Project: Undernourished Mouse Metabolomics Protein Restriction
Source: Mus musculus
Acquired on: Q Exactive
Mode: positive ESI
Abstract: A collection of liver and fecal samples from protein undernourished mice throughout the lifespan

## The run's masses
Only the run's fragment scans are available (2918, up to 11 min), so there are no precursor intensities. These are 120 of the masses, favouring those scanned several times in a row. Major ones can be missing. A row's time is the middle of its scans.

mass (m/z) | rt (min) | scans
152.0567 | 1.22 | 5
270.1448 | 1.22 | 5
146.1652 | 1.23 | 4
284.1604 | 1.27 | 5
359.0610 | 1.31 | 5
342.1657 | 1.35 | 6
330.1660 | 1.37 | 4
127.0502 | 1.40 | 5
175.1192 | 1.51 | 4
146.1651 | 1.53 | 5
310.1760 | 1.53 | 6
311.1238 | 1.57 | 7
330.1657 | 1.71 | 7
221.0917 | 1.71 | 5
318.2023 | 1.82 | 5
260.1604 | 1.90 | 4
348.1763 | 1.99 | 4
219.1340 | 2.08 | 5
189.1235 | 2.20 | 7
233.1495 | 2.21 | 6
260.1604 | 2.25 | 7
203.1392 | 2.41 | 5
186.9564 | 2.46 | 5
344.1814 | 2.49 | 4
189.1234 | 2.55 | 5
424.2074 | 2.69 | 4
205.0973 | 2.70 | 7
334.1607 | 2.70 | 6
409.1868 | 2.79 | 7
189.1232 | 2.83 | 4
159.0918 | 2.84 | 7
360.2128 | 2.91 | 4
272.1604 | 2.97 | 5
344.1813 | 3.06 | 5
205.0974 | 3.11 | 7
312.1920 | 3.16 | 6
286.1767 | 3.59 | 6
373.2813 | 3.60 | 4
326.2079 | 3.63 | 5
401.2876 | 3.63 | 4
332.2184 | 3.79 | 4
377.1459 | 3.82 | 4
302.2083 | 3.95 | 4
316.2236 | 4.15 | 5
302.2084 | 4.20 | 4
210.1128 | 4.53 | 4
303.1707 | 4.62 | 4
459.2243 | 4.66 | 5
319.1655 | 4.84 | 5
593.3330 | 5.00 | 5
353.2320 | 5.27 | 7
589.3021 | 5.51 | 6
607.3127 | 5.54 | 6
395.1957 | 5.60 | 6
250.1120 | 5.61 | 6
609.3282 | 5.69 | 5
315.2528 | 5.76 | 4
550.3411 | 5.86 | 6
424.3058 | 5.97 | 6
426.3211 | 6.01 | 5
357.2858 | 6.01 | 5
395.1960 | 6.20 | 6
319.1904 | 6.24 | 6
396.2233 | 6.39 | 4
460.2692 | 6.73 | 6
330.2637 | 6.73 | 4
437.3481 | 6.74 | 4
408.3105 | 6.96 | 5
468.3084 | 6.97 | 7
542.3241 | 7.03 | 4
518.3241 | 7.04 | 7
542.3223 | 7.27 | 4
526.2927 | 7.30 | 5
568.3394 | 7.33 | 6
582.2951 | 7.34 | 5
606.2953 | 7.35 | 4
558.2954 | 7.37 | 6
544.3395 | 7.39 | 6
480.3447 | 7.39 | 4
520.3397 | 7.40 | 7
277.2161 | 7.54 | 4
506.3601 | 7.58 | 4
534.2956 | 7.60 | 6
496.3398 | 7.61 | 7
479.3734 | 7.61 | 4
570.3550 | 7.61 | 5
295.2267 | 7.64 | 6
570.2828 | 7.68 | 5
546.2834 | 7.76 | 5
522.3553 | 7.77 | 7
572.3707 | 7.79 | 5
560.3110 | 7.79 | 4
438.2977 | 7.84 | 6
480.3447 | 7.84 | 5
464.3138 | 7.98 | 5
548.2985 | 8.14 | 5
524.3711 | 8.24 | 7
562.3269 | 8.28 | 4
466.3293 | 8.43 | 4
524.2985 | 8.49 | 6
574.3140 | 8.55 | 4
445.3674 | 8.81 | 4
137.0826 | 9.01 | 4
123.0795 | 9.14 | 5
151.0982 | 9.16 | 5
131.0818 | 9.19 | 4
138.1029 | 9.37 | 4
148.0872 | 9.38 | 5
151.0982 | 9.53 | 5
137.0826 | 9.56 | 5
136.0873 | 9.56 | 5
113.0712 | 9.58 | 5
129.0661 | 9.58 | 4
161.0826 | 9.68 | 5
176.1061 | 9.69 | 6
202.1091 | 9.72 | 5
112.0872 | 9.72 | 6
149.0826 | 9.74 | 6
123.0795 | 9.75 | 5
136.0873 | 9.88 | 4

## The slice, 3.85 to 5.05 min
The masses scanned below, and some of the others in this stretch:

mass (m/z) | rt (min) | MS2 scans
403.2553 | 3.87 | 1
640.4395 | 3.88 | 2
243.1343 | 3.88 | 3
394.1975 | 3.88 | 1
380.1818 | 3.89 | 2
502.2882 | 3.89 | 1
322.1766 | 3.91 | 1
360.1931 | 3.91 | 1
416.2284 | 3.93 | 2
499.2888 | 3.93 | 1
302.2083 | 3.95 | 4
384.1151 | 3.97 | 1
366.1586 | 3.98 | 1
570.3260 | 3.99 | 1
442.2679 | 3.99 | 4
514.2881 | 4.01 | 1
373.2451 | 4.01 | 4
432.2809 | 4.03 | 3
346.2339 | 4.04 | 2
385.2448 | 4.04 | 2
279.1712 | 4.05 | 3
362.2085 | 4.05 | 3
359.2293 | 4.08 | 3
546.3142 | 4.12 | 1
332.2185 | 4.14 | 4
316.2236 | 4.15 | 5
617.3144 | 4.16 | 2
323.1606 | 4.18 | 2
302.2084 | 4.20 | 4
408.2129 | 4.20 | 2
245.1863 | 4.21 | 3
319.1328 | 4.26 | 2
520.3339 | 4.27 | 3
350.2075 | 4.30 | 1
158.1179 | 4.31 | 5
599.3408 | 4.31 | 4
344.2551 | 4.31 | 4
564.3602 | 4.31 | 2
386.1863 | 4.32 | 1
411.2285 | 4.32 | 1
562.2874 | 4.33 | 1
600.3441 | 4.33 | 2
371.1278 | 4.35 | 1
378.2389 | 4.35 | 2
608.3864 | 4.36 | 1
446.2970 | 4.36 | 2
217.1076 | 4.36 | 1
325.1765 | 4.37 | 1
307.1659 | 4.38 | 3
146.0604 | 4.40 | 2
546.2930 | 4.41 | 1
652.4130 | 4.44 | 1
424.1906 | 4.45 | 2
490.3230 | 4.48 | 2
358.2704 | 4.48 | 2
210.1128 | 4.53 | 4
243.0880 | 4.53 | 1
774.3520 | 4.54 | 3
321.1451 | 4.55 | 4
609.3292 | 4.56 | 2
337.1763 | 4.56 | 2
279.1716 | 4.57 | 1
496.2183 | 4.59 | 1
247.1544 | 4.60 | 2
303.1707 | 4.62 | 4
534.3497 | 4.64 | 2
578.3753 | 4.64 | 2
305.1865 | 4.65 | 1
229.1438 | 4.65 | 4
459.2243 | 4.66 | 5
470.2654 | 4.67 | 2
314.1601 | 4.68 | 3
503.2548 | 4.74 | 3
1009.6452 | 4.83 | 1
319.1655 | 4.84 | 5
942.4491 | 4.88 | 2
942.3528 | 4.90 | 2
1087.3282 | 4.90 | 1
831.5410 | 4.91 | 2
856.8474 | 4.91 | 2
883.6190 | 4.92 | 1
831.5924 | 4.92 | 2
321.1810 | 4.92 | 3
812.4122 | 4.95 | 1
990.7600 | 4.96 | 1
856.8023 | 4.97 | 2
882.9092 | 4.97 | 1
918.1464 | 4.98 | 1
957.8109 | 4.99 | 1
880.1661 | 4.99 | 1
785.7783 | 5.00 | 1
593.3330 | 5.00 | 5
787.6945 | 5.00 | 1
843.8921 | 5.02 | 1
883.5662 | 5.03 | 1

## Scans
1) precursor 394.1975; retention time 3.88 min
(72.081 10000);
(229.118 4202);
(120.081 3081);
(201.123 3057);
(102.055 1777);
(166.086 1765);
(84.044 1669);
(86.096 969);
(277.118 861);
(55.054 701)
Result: [M+H]+ of C19H27N3O6; probably Val-Glu-Phe, CC(C)C(N)C(=O)NC(CCC(=O)O)C(=O)NC(Cc1ccccc1)C(=O)O or a near isomer. Estimated probability 0.71.
Peak formulas, by exact mass: 55.054 = C4H7+ | 72.081 = C4H10N+ | 84.044 = C4H6NO+ | 86.096 = C5H12N+ | 102.055 = C4H8NO2+ | 120.081 = C8H10N+ | 166.086 = C9H12NO2+ | 201.123 = C9H17N2O3+ | 229.118 = C10H17N2O4+ | 277.118 = C14H17N2O4+

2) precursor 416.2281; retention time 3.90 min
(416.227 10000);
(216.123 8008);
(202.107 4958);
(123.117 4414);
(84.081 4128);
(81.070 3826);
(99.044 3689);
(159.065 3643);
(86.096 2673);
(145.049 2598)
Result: Ion C21H30N5O4+, likely [M+H]+ of C21H29N5O4; structure open. A better scan would help confirm this. Estimated probability 0.75.
Peak formulas, by exact mass: 81.070 = C6H9+ | 84.081 = C5H10N+ | 86.096 = C5H12N+ | 99.044 = C5H7O2+ | 123.117 = C9H15+ | 145.049 = C6H9O4+ | 159.065 = C7H11O4+ | 202.107 = C9H16NO4+ | 216.123 = C10H18NO4+ | 416.227 = C21H30N5O4+ precursor

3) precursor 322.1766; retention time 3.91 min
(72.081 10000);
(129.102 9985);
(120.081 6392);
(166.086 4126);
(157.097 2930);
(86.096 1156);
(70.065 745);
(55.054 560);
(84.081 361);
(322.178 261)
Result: [M+H]+ of C16H23N3O4; a weak lead is Val-Gly-Phe, CC(C)C(N)C(=O)NCC(=O)NC(Cc1ccccc1)C(=O)O or something close to it. Estimated probability 0.68.
Peak formulas, by exact mass: 55.054 = C4H7+ | 70.065 = C4H8N+ | 72.081 = C4H10N+ | 86.096 = C5H12N+ | 120.081 = C8H10N+ | 129.102 = C6H13N2O+ | 157.097 = C7H13N2O2+ | 166.086 = C9H12NO2+ | 322.178 = C16H24N3O4+ precursor

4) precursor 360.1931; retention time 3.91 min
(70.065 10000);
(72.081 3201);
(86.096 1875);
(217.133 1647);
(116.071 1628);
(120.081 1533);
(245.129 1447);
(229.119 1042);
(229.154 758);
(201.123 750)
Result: Ion C19H26N3O4+, likely [M+H]+ of C19H25N3O4; structure open. Estimated probability 0.87.
Peak formulas, by exact mass: 70.065 = C4H8N+ | 72.081 = C4H10N+ | 86.096 = C5H12N+ | 116.071 = C5H10NO2+ | 120.081 = C8H10N+ | 201.123 = C9H17N2O3+ | 217.133 = C13H17N2O+ | 229.119 = C10H17N2O4+ | 229.154 = C11H21N2O3+ | 245.129 = C14H17N2O2+
Structure candidates for C19H25N3O4 [M+H]+, most likely first: Pro-Phe-Pro, O=C(NC(Cc1ccccc1)C(=O)N1CCCC1C(=O)O)C1CCCN1 0.49 | Phe-Pro-Pro, NC(Cc1ccccc1)C(=O)N1CCCC1C(=O)N1CCCC1C(=O)O 0.06 | other 0.45

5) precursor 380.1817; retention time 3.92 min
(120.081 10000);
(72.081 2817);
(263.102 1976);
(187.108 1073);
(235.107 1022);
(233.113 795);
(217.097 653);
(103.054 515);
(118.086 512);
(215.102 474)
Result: [M+H]+ of C18H25N3O6; a weak lead is Phe-Asp-Val, CC(C)C(NC(=O)C(CC(=O)O)NC(=O)C(N)Cc1ccccc1)C(=O)O or something close to it. Estimated probability 0.70.
Peak formulas, by exact mass: 72.081 = C4H10N+ | 103.054 = C8H7+ | 118.086 = C5H12NO2+ | 120.081 = C8H10N+ | 187.108 = C8H15N2O3+ | 215.102 = C9H15N2O4+ | 217.097 = C12H13N2O2+ | 233.113 = C9H17N2O5+ | 235.107 = C12H15N2O3+ | 263.102 = C13H15N2O4+

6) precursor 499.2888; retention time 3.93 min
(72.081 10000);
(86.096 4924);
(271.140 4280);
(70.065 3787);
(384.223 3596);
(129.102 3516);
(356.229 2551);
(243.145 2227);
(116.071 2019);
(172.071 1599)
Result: Ion formula probably C22H39N6O7+. Estimated probability 0.66.
Peak formulas, by exact mass: 70.065 = C4H8N+ | 72.081 = C4H10N+ | 86.096 = C5H12N+ | 116.071 = C5H10NO2+ | 129.102 = C6H13N2O+ | 172.071 = C6H10N3O3+ | 243.145 = C10H19N4O3+ | 271.140 = C11H19N4O4+ | 356.229 = C16H30N5O4+ | 384.223 = C17H30N5O5+

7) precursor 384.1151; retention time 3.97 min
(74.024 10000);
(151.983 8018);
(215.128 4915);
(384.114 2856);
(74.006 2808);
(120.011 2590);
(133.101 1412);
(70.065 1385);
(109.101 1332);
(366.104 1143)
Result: Neutral losses: H2O to 366.104. Candidate ion formulas, none certain: C14H26NO7S2+, score 0.51. If right, neutral C14H25NO7S2, [M+H]+. Assuming C14H26NO7S2+: assigned product ions: 366.104 C14H24NO6S2+, 215.128 C11H19O4+, 133.101 C10H13+, 120.011 C3H6NO2S+, 109.101 C8H13+, 74.024 C2H4NO2+, 74.006 C2H4NS+, 70.065 C4H8N+. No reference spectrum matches.

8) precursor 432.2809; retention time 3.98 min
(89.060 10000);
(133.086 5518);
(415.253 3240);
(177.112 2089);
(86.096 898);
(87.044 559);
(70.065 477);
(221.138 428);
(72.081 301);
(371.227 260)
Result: [M+NH4]+ of C18H38O10, probably Nonaethylene glycol, OCCOCCOCCOCCOCCOCCOCCOCCOCCO. Estimated probability 0.87.
Peak formulas, by exact mass: 87.044 = C4H7O2+ | 89.060 = C4H9O2+ (piece *CCOCCO) | 133.086 = C6H13O3+ (piece *CCOCCOCCO) | 177.112 = C8H17O4+ (piece *CCOCCOCCOCCO) | 221.138 = C10H21O5+ (piece *CCOCCOCCOCCOCCO) | 415.253 = C18H39O10+ (loss of NH3)
Structure candidates for C18H38O10 [M+NH4]+, most likely first: Nonaethylene glycol, OCCOCCOCCOCCOCCOCCOCCOCCOCCO 0.87 | other 0.13

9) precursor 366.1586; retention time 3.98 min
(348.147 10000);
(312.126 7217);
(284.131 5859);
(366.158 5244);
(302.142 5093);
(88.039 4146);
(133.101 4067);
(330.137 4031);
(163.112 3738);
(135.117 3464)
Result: Neutral losses: H2O to 348.147, 2 H2O to 330.137, CH2O2 + H2O to 302.142. Candidate ion formulas, none certain: C15H28NO7S+, score 0.62. If right, neutral C15H27NO7S, [M+H]+. Assuming C15H28NO7S+: fragment formulas: 348.147 C15H26NO6S+, 330.137 C15H24NO5S+, 312.126 C15H22NO4S+, 302.142 C14H24NO4S+, 284.131 C14H22NO3S+, 163.112 C11H15O+, 135.117 C10H15+, 133.101 C10H13+, 88.039 C3H6NO2+. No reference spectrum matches.

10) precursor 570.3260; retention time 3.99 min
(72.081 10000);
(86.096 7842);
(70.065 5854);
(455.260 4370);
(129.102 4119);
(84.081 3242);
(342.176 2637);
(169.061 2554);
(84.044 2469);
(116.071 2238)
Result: Ion formula probably C29H48NO10+. The call may need more than this one scan. Estimated probability 0.69.
Peak formulas, by exact mass: 342.176 = C13H28NO9+

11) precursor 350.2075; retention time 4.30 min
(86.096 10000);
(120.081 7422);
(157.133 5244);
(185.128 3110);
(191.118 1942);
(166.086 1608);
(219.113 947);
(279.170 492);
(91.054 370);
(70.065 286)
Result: [M+H]+ of C18H27N3O4; probably Ile-Ala-Phe, CCC(C)C(N)C(=O)NC(C)C(=O)NC(Cc1ccccc1)C(=O)O or a near isomer. Estimated probability 0.71. Likely class: Polypeptides.
Peak formulas, by exact mass: 86.096 = C5H12N+ | 120.081 = C8H10N+ | 157.133 = C8H17N2O+ | 166.086 = C9H12NO2+ | 185.128 = C9H17N2O2+ | 191.118 = C11H15N2O+ | 219.113 = C12H15N2O2+ | 279.170 = C15H23N2O3+ (loss of C3H5NO)

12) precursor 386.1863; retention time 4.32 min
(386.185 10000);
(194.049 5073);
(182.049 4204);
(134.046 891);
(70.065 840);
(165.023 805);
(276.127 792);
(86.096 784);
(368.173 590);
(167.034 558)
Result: By mass alone: 134.046 C5H4N5+, 86.096 C5H12N+, 70.065 C4H8N+. Often a marker: 86.096 (leucine or isoleucine immonium), 70.065 (proline immonium); isomers are possible. Candidate ion formulas, none certain: C15H34NO6P2+, score 0.12. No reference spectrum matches.

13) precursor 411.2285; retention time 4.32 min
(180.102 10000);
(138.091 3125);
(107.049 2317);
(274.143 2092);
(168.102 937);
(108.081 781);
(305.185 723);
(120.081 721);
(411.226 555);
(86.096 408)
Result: Ion C24H31N2O4+, likely [M+H]+ of C24H30N2O4; structure open. Estimated probability 0.89.
Peak formulas, by exact mass: 86.096 = C5H12N+ | 107.049 = C7H7O+ | 108.081 = C7H10N+ | 120.081 = C8H10N+ | 138.091 = C8H12NO+ | 168.102 = C9H14NO2+ | 180.102 = C10H14NO2+ | 274.143 = C16H20NO3+ | 305.185 = C17H25N2O3+ | 411.226 = C24H31N2O4+ precursor

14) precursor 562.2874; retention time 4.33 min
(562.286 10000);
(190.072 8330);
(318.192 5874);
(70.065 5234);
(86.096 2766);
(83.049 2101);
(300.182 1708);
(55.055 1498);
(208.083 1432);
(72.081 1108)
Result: Ion formula probably C27H40N5O8+. Estimated probability 0.52.
Peak formulas, by exact mass: 55.055 = C4H7+ | 70.065 = C4H8N+ | 72.081 = C4H10N+ | 83.049 = C5H7O+ | 86.096 = C5H12N+ | 190.072 = C8H8N5O+ | 208.083 = C8H10N5O2+ | 300.182 = C16H22N5O+ | 562.286 = C27H40N5O8+ precursor

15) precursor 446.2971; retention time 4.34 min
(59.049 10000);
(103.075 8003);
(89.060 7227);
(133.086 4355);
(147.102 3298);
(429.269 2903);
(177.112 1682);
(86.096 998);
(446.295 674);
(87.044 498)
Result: [M+NH4]+ of C19H40O10, probably nonaethylene glycol monomethyl ether, COCCOCCOCCOCCOCCOCCOCCOCCOCCO. Estimated probability 0.74.
Peak formulas, by exact mass: 59.049 = C3H7O+ | 87.044 = C4H7O2+ | 89.060 = C4H9O2+ | 103.075 = C5H11O2+ (piece *CCOCCOC) | 133.086 = C6H13O3+ | 147.102 = C7H15O3+ (piece *CCOCCOCCOC) | 177.112 = C8H17O4+ | 429.269 = C19H41O10+ (loss of NH3) | 446.295 = C19H44NO10+ precursor
Structure candidates for C19H40O10 [M+NH4]+, most likely first: nonaethylene glycol monomethyl ether, COCCOCCOCCOCCOCCOCCOCCOCCOCCO 0.74 | other 0.26

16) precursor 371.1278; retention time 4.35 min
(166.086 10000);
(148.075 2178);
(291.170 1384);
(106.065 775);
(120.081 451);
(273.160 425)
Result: Ion formula probably C16H23N2O6S+. Another ion of the same compound would help confirm this. Estimated probability 0.68.
Peak formulas, by exact mass: 106.065 = C7H8N+ | 120.081 = C8H10N+ | 148.075 = C9H10NO+ | 166.086 = C9H12NO2+ | 273.160 = C16H21N2O2+ (loss of H2O4S) | 291.170 = C16H23N2O3+ (loss of SO3)

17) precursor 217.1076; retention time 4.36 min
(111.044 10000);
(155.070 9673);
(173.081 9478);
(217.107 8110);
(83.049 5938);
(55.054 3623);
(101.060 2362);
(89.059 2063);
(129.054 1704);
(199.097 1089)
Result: Ion C10H17O5+, likely [M+H]+ of C10H16O5; structure open. Estimated probability 0.88.
Peak formulas, by exact mass: 55.054 = C4H7+ | 83.049 = C5H7O+ | 89.059 = C4H9O2+ | 101.060 = C5H9O2+ | 111.044 = C6H7O2+ | 129.054 = C6H9O3+ (loss of C4H8O2) | 155.070 = C8H11O3+ (loss of C2H6O2) | 173.081 = C8H13O4+ (loss of C2H4O) | 199.097 = C10H15O4+ (loss of H2O) | 217.107 = C10H17O5+ precursor

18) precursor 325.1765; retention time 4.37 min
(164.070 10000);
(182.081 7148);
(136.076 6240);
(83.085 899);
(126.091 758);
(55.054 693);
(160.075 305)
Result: By mass alone: 136.076 C8H10NO+, 126.091 C7H12NO+, 83.085 C6H11+, 55.054 C4H7+. Often a marker: 136.076 (tyrosine immonium); isomers are possible. Candidate ion formulas, none certain: C16H25N2O5+, score 0.46. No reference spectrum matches.

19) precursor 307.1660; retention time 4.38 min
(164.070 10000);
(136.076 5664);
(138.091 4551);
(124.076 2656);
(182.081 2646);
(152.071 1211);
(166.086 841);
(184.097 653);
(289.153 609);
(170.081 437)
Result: Ion formula probably C16H23N2O4+. Estimated probability 0.72.
Peak formulas, by exact mass: 124.076 = C7H10NO+ | 136.076 = C8H10NO+ | 138.091 = C8H12NO+ | 152.071 = C8H10NO2+ | 164.070 = C9H10NO2+ | 166.086 = C9H12NO2+ | 170.081 = C8H12NO3+ | 182.081 = C9H12NO3+ | 184.097 = C9H14NO3+ | 289.153 = C16H21N2O3+ (loss of H2O)

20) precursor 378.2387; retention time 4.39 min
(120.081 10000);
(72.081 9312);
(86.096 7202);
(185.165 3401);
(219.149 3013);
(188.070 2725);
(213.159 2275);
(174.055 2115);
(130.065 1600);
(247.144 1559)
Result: [M+H]+ of C20H31N3O4; a weak lead is Val-Phe-Ile, CCC(C)C(NC(=O)C(Cc1ccccc1)NC(=O)C(N)C(C)C)C(=O)O or something close to it. Estimated probability 0.52.
Peak formulas, by exact mass: 72.081 = C4H10N+ | 86.096 = C5H12N+ | 120.081 = C8H10N+ | 130.065 = C9H8N+ | 174.055 = C10H8NO2+ | 185.165 = C10H21N2O+ | 188.070 = C11H10NO2+ | 213.159 = C11H21N2O2+ | 219.149 = C13H19N2O+ | 247.144 = C14H19N2O2+

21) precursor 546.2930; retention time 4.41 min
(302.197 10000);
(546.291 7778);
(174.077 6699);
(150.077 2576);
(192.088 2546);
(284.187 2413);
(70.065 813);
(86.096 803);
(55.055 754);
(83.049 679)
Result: Ion formula probably C27H40N5O7+. The call may need more than this one scan. Estimated probability 0.70.
Peak formulas, by exact mass: 55.055 = C4H7+ | 70.065 = C4H8N+ | 83.049 = C5H7O+ | 86.096 = C5H12N+ | 150.077 = C6H8N5+ | 174.077 = C8H8N5+ | 192.088 = C8H10N5O+ | 284.187 = C16H22N5+ | 546.291 = C27H40N5O7+ precursor
Structure candidates for C27H39N5O7 [M+H]+, most likely first: CC(C)C(NC(=O)C1CCCN1C(=O)C(CO)NC(=O)C1CCCN1C(=O)C(N)Cc1ccccc1)C(=O)O (in silico) 0.14 | other 0.86

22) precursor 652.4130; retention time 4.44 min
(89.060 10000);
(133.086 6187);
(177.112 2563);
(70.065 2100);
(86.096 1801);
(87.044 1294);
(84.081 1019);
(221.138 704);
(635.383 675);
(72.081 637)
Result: Ion formula probably C28H62NO15+. Estimated probability 0.90. Likely class: Organooxygen compounds.
Peak formulas, by exact mass: 87.044 = C4H7O2+ | 89.060 = C4H9O2+ | 133.086 = C6H13O3+ | 177.112 = C8H17O4+ | 221.138 = C10H21O5+ | 635.383 = C28H59O15+ (loss of NH3)

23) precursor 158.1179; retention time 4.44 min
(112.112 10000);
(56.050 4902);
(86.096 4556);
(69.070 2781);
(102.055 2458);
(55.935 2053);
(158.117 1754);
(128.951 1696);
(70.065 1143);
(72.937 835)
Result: Ion C8H16NO2+, likely [M+H]+ of C8H15NO2; structure open. Estimated probability 0.85.
Peak formulas, by exact mass: 56.050 = C3H6N+ | 69.070 = C5H9+ (loss of C3H7NO2) | 70.065 = C4H8N+ (loss of C4H8O2) | 86.096 = C5H12N+ (loss of C3H4O2) | 102.055 = C4H8NO2+ (loss of C4H8) | 112.112 = C7H14N+ (loss of CH2O2) | 158.117 = C8H16NO2+ precursor
Structure candidates for C8H15NO2 [M+H]+, most likely first: 2-methyl-4-(2-methylpropyl)-1,3-oxazolidin-5-one, CC(C)CC1NC(C)OC1=O 0.08 | 2-(ethenylamino)-4-methylpentanoic acid, C=CNC(CC(C)C)C(=O)O 0.05 | other 0.87

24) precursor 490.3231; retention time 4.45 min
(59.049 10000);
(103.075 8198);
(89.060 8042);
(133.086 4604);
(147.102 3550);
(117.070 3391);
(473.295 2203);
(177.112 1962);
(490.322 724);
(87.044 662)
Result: [M+NH4]+ of C21H44O11, probably COCCOCCOCCOCCOCCOCCOCCOCCOCCOCCO. Estimated probability 0.72.
Peak formulas, by exact mass: 59.049 = C3H7O+ | 87.044 = C4H7O2+ | 89.060 = C4H9O2+ | 103.075 = C5H11O2+ (piece *CCOCCOC) | 117.070 = C9H9+ | 133.086 = C6H13O3+ | 147.102 = C7H15O3+ (piece *CCOCCOCCOC) | 177.112 = C8H17O4+ | 473.295 = C21H45O11+ (loss of NH3) | 490.322 = C21H48NO11+ precursor
Structure candidates for C21H44O11 [M+NH4]+, most likely first: COCCOCCOCCOCCOCCOCCOCCOCCOCCOCCO 0.72 | other 0.28

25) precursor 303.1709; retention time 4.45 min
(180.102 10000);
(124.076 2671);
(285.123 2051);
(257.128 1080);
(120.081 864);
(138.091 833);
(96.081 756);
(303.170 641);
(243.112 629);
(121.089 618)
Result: Ion formula probably C17H23N2O3+. Estimated probability 0.75.
Peak formulas, by exact mass: 96.081 = C6H10N+ | 120.081 = C8H10N+ | 124.076 = C7H10NO+ | 138.091 = C8H12NO+ | 180.102 = C10H14NO2+ | 243.112 = C14H15N2O2+ (loss of C3H8O) | 257.128 = C15H17N2O2+ (loss of C2H6O) | 303.170 = C17H23N2O3+ precursor

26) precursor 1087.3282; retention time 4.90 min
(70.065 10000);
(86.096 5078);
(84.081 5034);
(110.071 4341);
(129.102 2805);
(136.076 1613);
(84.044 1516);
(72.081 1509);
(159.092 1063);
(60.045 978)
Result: By mass alone: 159.092 C10H11N2+, 136.076 C8H10NO+, 129.102 C6H13N2O+, 110.071 C5H8N3+, 86.096 C5H12N+, 84.081 C5H10N+, 84.044 C4H6NO+, 72.081 C4H10N+, 70.065 C4H8N+, 60.045 C2H6NO+. Often a marker: 136.076 (tyrosine immonium), 110.071 (histidine immonium), 86.096 (leucine or isoleucine immonium); isomers are possible. Formula: undetermined. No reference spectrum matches.

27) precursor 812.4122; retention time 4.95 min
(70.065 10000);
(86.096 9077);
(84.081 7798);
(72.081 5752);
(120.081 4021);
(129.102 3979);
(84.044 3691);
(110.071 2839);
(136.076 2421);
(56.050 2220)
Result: By mass alone: 136.076 C8H10NO+, 129.102 C6H13N2O+, 120.081 C8H10N+, 110.071 C5H8N3+, 86.096 C5H12N+, 84.081 C5H10N+, 84.044 C4H6NO+, 72.081 C4H10N+, 70.065 C4H8N+, 56.050 C3H6N+. Often a marker: 136.076 (tyrosine immonium), 120.081 (phenylalanine immonium), 110.071 (histidine immonium); isomers are possible. Formula: undetermined. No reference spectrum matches.

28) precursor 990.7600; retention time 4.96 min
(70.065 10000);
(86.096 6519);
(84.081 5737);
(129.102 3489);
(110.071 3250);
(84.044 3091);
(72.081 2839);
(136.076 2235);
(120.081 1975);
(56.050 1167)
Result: By mass alone: 136.076 C8H10NO+, 129.102 C6H13N2O+, 120.081 C8H10N+, 110.071 C5H8N3+, 86.096 C5H12N+, 84.081 C5H10N+, 84.044 C4H6NO+, 72.081 C4H10N+, 70.065 C4H8N+, 56.050 C3H6N+. Often a marker: 136.076 (tyrosine immonium), 120.081 (phenylalanine immonium), 110.071 (histidine immonium); isomers are possible. Formula: undetermined. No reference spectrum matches.

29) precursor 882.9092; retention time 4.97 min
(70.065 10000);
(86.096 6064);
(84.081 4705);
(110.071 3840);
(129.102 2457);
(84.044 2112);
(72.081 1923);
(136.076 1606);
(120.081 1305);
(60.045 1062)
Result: By mass alone: 136.076 C8H10NO+, 129.102 C6H13N2O+, 120.081 C8H10N+, 110.071 C5H8N3+, 86.096 C5H12N+, 84.081 C5H10N+, 84.044 C4H6NO+, 72.081 C4H10N+, 70.065 C4H8N+, 60.045 C2H6NO+. Often a marker: 136.076 (tyrosine immonium), 110.071 (histidine immonium), 86.096 (leucine or isoleucine immonium); isomers are possible. Formula: undetermined. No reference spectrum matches.

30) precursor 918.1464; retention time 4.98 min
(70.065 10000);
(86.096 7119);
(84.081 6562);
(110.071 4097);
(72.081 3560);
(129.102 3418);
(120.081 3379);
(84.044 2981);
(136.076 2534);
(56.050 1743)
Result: By mass alone: 136.076 C8H10NO+, 129.102 C6H13N2O+, 120.081 C8H10N+, 110.071 C5H8N3+, 86.096 C5H12N+, 84.081 C5H10N+, 84.044 C4H6NO+, 72.081 C4H10N+, 70.065 C4H8N+, 56.050 C3H6N+. Often a marker: 136.076 (tyrosine immonium), 120.081 (phenylalanine immonium), 110.071 (histidine immonium); isomers are possible. Formula: undetermined. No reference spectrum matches.

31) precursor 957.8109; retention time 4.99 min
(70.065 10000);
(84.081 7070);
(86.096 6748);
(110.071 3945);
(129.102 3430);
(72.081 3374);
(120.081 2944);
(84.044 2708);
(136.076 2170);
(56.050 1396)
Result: By mass alone: 136.076 C8H10NO+, 129.102 C6H13N2O+, 120.081 C8H10N+, 110.071 C5H8N3+, 86.096 C5H12N+, 84.081 C5H10N+, 84.044 C4H6NO+, 72.081 C4H10N+, 70.065 C4H8N+, 56.050 C3H6N+. Often a marker: 136.076 (tyrosine immonium), 120.081 (phenylalanine immonium), 110.071 (histidine immonium); isomers are possible. Formula: undetermined. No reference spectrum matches.

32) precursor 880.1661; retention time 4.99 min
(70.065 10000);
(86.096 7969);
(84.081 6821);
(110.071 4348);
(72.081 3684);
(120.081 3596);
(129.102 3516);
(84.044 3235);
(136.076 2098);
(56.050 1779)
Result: By mass alone: 136.076 C8H10NO+, 129.102 C6H13N2O+, 120.081 C8H10N+, 110.071 C5H8N3+, 86.096 C5H12N+, 84.081 C5H10N+, 84.044 C4H6NO+, 72.081 C4H10N+, 70.065 C4H8N+, 56.050 C3H6N+. Often a marker: 136.076 (tyrosine immonium), 120.081 (phenylalanine immonium), 110.071 (histidine immonium); isomers are possible. Formula: undetermined. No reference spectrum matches.

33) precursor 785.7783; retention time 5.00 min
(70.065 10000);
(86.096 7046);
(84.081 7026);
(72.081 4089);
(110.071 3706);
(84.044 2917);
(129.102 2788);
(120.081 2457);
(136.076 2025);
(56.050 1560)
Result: By mass alone: 136.076 C8H10NO+, 129.102 C6H13N2O+, 120.081 C8H10N+, 110.071 C5H8N3+, 86.096 C5H12N+, 84.081 C5H10N+, 84.044 C4H6NO+, 72.081 C4H10N+, 70.065 C4H8N+, 56.050 C3H6N+. Often a marker: 136.076 (tyrosine immonium), 120.081 (phenylalanine immonium), 110.071 (histidine immonium); isomers are possible. Formula: undetermined. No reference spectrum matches.

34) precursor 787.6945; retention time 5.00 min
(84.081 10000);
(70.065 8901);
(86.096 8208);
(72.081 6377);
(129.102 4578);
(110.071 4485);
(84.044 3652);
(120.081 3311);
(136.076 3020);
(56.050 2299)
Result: By mass alone: 136.076 C8H10NO+, 129.102 C6H13N2O+, 120.081 C8H10N+, 110.071 C5H8N3+, 86.096 C5H12N+, 84.081 C5H10N+, 84.044 C4H6NO+, 72.081 C4H10N+, 70.065 C4H8N+, 56.050 C3H6N+. Often a marker: 136.076 (tyrosine immonium), 120.081 (phenylalanine immonium), 110.071 (histidine immonium); isomers are possible. Formula: undetermined. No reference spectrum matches.

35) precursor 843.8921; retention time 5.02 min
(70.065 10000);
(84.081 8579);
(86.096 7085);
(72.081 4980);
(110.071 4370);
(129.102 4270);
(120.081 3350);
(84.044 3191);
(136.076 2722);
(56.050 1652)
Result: By mass alone: 136.076 C8H10NO+, 129.102 C6H13N2O+, 120.081 C8H10N+, 110.071 C5H8N3+, 86.096 C5H12N+, 84.081 C5H10N+, 84.044 C4H6NO+, 72.081 C4H10N+, 70.065 C4H8N+, 56.050 C3H6N+. Often a marker: 136.076 (tyrosine immonium), 120.081 (phenylalanine immonium), 110.071 (histidine immonium); isomers are possible. Formula: undetermined. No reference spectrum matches.

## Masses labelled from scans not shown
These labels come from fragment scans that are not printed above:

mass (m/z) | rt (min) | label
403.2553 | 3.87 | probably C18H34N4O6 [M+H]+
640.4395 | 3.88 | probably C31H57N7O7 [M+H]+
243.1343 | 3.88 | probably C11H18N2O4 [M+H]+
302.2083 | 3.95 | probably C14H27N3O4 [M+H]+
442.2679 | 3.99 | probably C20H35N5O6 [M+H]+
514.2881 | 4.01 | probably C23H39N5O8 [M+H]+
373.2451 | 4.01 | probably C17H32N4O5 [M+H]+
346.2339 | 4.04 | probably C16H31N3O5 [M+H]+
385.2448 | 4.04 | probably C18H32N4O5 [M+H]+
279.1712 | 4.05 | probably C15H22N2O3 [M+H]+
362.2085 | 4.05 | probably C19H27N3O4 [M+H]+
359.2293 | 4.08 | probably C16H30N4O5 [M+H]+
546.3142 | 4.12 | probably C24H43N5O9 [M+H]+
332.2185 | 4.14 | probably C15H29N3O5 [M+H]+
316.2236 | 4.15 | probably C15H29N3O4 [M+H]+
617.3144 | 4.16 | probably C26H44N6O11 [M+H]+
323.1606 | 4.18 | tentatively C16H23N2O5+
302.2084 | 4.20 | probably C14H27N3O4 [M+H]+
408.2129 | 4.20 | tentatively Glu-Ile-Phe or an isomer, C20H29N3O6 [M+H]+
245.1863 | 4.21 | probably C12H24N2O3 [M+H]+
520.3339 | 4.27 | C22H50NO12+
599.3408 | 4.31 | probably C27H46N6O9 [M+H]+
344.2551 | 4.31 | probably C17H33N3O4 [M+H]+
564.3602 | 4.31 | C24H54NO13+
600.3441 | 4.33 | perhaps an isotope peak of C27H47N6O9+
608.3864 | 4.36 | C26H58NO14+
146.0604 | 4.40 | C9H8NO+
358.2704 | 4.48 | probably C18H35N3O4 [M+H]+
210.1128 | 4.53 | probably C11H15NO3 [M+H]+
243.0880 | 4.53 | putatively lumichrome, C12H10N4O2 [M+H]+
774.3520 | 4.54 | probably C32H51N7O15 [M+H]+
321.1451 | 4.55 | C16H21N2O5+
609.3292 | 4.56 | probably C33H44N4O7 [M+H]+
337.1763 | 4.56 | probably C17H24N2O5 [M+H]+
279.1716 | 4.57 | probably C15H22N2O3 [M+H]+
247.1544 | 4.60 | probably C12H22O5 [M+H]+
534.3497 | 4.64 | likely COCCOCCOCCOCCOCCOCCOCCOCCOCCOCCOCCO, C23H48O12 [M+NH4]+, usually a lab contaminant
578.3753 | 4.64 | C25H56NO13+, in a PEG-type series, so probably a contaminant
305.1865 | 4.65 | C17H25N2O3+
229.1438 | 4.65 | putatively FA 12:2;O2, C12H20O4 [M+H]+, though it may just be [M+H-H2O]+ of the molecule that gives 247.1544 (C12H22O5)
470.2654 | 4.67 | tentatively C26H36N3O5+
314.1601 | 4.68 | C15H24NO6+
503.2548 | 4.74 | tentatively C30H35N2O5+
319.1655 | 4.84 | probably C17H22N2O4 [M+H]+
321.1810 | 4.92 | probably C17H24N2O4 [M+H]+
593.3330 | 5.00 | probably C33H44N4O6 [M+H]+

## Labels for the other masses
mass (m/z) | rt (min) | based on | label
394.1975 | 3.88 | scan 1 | likely Val-Glu-Phe or an isomer, C19H27N3O6 [M+H]+
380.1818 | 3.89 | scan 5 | tentatively Phe-Asp-Val or an isomer, C18H25N3O6 [M+H]+
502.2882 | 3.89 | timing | probably [2M+NH4]+ of the molecule that gives 243.1343 (C11H18N2O4)
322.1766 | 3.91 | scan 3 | tentatively Val-Gly-Phe or an isomer, C16H23N3O4 [M+H]+
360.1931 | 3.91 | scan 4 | probably C19H25N3O4 [M+H]+
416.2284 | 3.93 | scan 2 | probably C21H29N5O4 [M+H]+
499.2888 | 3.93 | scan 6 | tentatively C22H39N6O7+
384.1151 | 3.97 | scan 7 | unknown
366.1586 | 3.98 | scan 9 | unknown
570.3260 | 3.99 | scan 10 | tentatively C29H48NO10+
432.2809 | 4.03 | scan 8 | likely Nonaethylene glycol, C18H38O10 [M+NH4]+, usually a lab contaminant
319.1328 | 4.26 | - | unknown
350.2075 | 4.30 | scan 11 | likely Ile-Ala-Phe or an isomer, C18H27N3O4 [M+H]+
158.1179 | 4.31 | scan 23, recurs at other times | probably C8H15NO2 [M+H]+ (perhaps background, or a peak's tail)
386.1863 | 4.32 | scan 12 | unknown
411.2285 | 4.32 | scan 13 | probably C24H30N2O4 [M+H]+
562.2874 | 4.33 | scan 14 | tentatively C27H40N5O8+
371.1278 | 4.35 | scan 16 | tentatively C16H23N2O6S+
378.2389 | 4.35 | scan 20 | tentatively Val-Phe-Ile or an isomer, C20H31N3O4 [M+H]+
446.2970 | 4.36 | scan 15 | likely nonaethylene glycol monomethyl ether, C19H40O10 [M+NH4]+, usually a lab contaminant
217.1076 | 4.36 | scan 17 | probably C10H16O5 [M+H]+
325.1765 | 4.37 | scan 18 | unknown
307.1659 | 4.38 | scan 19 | tentatively C16H23N2O4+
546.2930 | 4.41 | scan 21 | tentatively C27H40N5O7+
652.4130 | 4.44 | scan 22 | tentatively C28H62NO15+
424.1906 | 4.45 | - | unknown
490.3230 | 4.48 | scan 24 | likely COCCOCCOCCOCCOCCOCCOCCOCCOCCOCCO, C21H44O11 [M+NH4]+, usually a lab contaminant
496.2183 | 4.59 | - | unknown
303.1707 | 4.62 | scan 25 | tentatively C17H23N2O3+
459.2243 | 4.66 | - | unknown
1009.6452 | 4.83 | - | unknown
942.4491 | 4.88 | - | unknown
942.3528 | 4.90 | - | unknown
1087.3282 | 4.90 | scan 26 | unknown
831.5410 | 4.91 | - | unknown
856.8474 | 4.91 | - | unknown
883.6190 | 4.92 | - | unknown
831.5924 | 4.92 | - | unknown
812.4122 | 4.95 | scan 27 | unknown
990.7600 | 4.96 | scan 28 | unknown
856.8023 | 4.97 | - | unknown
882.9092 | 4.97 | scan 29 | unknown
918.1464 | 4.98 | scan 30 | unknown
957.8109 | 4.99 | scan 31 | unknown
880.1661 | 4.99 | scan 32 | unknown
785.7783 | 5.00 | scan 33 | unknown
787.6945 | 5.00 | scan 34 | unknown
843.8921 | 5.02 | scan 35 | unknown
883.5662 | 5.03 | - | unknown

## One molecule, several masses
- At 3.88 min, 2 masses probably come from one molecule, C11H18N2O4: 243.1343 [M+H]+ and 502.2882 [2M+NH4]+.